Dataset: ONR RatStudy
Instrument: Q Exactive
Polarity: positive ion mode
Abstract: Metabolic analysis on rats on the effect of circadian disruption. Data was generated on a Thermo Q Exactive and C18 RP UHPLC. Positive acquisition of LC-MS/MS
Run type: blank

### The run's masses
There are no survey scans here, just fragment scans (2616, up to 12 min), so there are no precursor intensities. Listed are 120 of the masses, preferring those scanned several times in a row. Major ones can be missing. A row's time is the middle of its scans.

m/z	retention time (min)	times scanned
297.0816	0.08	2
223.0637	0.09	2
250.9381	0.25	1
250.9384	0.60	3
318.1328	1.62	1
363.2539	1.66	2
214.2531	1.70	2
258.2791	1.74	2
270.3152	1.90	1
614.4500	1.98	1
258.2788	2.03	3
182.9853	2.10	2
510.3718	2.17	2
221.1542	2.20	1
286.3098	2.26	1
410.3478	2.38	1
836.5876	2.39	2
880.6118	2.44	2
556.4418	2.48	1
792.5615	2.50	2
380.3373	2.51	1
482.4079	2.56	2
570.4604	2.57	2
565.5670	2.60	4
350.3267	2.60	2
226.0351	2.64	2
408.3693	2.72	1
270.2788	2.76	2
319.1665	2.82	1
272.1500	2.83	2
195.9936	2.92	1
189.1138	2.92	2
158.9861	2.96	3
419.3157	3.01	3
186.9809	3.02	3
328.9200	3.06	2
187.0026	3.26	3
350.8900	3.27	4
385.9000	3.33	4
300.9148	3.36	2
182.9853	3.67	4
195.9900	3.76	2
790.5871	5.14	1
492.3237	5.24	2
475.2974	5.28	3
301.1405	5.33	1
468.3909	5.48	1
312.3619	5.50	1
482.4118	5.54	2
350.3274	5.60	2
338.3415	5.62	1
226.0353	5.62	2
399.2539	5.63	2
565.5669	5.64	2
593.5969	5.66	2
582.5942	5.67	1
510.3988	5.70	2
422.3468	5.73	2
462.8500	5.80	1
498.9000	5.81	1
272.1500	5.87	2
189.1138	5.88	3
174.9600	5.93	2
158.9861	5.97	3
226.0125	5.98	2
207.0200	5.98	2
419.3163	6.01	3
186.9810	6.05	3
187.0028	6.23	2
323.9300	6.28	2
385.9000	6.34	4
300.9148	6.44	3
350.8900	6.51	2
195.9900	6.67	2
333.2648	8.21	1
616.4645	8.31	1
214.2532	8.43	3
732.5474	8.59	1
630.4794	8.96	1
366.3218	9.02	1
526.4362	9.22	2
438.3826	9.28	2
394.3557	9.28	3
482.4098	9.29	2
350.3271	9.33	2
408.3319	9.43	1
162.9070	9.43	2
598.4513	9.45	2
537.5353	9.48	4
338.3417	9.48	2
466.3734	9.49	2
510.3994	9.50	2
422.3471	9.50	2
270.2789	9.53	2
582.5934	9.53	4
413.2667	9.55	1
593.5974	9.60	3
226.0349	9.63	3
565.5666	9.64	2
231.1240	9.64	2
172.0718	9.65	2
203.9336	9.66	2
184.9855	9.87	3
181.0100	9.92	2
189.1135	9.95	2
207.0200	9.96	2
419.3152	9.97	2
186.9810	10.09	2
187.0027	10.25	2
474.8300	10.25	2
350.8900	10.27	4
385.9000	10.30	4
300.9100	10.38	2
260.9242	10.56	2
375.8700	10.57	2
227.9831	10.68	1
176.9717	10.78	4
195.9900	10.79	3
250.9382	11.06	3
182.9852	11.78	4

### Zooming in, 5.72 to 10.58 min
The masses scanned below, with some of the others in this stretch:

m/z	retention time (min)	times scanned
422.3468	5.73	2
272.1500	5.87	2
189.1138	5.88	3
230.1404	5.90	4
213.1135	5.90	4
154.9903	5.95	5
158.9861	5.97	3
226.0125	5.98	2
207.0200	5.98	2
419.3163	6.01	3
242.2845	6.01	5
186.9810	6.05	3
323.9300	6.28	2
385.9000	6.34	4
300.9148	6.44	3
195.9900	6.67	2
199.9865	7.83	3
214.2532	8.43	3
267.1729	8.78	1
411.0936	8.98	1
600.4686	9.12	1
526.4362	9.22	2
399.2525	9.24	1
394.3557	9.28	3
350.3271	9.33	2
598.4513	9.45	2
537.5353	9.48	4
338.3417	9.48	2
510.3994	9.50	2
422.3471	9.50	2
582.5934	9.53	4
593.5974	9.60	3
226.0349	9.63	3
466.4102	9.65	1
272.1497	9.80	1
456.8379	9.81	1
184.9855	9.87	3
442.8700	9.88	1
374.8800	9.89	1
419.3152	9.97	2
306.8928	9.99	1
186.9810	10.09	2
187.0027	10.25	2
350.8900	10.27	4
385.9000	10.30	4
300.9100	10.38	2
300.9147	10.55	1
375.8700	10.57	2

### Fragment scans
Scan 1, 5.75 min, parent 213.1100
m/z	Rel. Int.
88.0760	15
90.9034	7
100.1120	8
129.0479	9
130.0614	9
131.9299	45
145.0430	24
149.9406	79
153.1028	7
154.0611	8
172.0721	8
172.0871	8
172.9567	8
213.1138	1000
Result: Reads as inorganic or metal-containing ion. (p = 0.80)

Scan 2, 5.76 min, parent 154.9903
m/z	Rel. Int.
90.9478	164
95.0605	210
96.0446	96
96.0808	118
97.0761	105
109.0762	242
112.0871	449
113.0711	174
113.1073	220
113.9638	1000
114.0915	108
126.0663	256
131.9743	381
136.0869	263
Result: Likely iron adduct ion: FeC4H7N2O+. A better scan would help confirm this. (p = 0.94)

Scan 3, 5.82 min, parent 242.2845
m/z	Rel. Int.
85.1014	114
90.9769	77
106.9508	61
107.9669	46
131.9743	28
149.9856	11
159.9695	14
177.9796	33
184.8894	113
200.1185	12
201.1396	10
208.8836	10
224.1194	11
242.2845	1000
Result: Ion formula C16H36N+; adduct and structure open.

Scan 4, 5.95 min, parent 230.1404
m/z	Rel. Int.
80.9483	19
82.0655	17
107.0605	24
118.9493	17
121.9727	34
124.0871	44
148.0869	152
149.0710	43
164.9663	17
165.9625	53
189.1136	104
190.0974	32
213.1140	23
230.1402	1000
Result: Ion formula C12H16N5+; adduct and structure open. (p = 0.94)

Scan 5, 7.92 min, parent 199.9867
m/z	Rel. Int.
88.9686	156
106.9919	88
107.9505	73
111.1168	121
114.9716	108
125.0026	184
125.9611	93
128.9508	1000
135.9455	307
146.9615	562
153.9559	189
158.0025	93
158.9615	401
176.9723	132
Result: Reads as inorganic or metal-containing ion. (p = 0.80)

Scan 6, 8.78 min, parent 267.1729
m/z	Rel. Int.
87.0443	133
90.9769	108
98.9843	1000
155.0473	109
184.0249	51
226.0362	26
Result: C12H28O4P+; most likely C12H27O4P as [M+H]+. No structure assigned. (p = 0.97)

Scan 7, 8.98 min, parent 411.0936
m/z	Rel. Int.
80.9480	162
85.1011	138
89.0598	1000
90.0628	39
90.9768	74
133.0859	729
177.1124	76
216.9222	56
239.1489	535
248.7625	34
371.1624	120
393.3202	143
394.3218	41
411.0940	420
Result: No annotation.

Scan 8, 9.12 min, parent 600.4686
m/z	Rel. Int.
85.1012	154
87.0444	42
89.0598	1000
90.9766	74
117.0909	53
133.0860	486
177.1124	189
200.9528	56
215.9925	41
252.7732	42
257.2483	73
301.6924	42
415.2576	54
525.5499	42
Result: Likely Polidocanol, CCCCCCCCCCCCOCCOCCOCCOCCOCCOCCOCCOCCOCCO or a close isomer (C30H62O10, [M+NH4]+). A better scan would help confirm this. (p = 0.80)

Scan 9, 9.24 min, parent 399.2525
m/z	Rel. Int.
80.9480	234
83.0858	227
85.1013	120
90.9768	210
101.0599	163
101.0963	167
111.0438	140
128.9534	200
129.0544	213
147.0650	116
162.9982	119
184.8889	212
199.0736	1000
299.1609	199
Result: Tentatively Tri(butoxyethyl)phosphate, CCCCOCCOP(=O)(OCCOCCCC)OCCOCCCC or a related isomer (C18H39O7P, [M+H]+). (p = 0.70).
Structure candidates for C18H39O7P [M+H]+, most likely first: Tri(butoxyethyl)phosphate, CCCCOCCOP(=O)(OCCOCCCC)OCCOCCCC: 0.35 | tris(6-hydroxyhexyl) phosphate, O=P(OCCCCCCO)(OCCCCCCO)OCCCCCCO: 0.12 | tris[2-(2-methylpropoxy)ethyl] phosphate, CC(C)COCCOP(=O)(OCCOCC(C)C)OCCOCC(C)C: 0.04 | not listed: 0.49

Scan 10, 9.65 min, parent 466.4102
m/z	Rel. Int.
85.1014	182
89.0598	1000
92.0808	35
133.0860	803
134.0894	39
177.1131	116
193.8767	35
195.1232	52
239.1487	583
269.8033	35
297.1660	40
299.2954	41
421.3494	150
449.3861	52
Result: Assigned ions: 449.3861 C25H53O6+, 239.1487 C10H23O6+, 85.1014 C6H13+. Tentatively CCCCCCCCCCCCCCCOCCOCCOCCOCCOCCO or a related isomer (C25H52O6, [M+NH4]+). (p = 0.52) Class: Organooxygen compounds.

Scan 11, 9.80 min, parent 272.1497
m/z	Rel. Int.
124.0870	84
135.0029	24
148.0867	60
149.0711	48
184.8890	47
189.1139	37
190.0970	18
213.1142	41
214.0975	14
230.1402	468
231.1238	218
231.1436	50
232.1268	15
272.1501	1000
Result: Tentative composition C14H18N5O+. This ion alone may not settle the call. (p = 0.72)

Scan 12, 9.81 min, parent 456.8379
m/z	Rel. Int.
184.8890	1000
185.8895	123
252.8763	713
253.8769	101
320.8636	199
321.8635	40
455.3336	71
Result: Reads as inorganic or metal-containing ion. (p = 0.80)

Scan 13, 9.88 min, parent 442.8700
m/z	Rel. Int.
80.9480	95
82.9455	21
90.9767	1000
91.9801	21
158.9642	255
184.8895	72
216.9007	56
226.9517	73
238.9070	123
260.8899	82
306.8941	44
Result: Reads as inorganic or metal-containing ion. (p = 0.80)

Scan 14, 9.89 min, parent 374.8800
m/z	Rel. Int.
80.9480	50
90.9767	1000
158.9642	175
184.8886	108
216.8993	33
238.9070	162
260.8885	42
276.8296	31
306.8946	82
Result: Reads as inorganic or metal-containing ion. (p = 0.80)

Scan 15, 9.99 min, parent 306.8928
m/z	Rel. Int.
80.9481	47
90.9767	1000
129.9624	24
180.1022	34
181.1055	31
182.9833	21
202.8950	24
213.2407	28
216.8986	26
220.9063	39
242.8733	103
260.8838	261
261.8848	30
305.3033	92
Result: Reads as inorganic or metal-containing ion. (p = 0.80)

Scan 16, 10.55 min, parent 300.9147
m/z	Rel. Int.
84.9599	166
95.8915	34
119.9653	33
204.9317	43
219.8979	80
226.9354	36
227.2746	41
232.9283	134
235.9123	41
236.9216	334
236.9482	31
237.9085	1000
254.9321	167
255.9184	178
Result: Reads as inorganic or metal-containing ion. (p = 0.80)

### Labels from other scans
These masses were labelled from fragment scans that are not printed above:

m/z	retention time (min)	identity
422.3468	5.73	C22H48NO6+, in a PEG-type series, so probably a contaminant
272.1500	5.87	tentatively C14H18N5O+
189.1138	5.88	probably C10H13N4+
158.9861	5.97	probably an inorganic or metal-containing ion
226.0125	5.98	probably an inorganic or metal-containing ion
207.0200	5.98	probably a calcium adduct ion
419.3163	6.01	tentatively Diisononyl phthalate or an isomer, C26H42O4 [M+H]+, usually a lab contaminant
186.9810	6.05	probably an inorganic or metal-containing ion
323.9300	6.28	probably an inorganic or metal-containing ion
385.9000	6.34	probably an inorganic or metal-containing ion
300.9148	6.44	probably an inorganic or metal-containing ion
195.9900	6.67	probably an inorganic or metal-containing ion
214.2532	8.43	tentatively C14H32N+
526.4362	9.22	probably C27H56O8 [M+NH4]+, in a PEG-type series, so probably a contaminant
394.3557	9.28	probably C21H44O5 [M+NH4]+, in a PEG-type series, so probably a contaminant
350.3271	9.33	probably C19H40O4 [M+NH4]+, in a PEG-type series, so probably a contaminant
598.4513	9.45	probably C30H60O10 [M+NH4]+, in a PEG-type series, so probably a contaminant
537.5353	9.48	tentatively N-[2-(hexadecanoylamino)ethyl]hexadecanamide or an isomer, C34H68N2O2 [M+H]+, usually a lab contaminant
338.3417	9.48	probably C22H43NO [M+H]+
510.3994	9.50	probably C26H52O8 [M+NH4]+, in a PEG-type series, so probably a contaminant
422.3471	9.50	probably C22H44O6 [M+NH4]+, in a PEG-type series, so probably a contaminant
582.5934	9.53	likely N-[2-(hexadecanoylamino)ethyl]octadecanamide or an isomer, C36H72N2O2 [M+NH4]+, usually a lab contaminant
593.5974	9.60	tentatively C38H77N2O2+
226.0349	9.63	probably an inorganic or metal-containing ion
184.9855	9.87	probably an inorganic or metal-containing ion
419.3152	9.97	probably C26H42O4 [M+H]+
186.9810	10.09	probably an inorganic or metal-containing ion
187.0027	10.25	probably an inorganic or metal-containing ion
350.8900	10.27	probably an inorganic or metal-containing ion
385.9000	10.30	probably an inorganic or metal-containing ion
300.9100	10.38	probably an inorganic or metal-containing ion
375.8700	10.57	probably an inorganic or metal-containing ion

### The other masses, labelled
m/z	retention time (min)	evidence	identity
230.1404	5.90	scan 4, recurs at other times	C12H16N5+ (perhaps background, or a peak's tail)
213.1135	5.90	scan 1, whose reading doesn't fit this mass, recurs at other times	unassigned (perhaps background, or a peak's tail)
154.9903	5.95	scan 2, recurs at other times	probably an iron adduct ion (perhaps background, or a peak's tail)
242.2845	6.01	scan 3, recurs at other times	probably C16H36N+ (perhaps background, or a peak's tail)
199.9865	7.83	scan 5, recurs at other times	probably an inorganic or metal-containing ion (perhaps background, or a peak's tail)
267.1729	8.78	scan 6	probably C12H27O4P [M+H]+
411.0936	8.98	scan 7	unassigned
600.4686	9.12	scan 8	likely Polidocanol or an isomer, C30H62O10 [M+NH4]+, usually a lab contaminant
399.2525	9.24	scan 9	tentatively Tri(butoxyethyl)phosphate or an isomer, C18H39O7P [M+H]+, usually a lab contaminant
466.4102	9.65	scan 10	tentatively CCCCCCCCCCCCCCCOCCOCCOCCOCCOCCO or an isomer, C25H52O6 [M+NH4]+, usually a lab contaminant
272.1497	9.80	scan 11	tentatively C14H18N5O+
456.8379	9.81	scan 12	probably an inorganic or metal-containing ion
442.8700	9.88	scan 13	probably an inorganic or metal-containing ion
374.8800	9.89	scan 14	probably an inorganic or metal-containing ion
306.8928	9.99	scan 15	probably an inorganic or metal-containing ion
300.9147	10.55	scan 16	probably an inorganic or metal-containing ion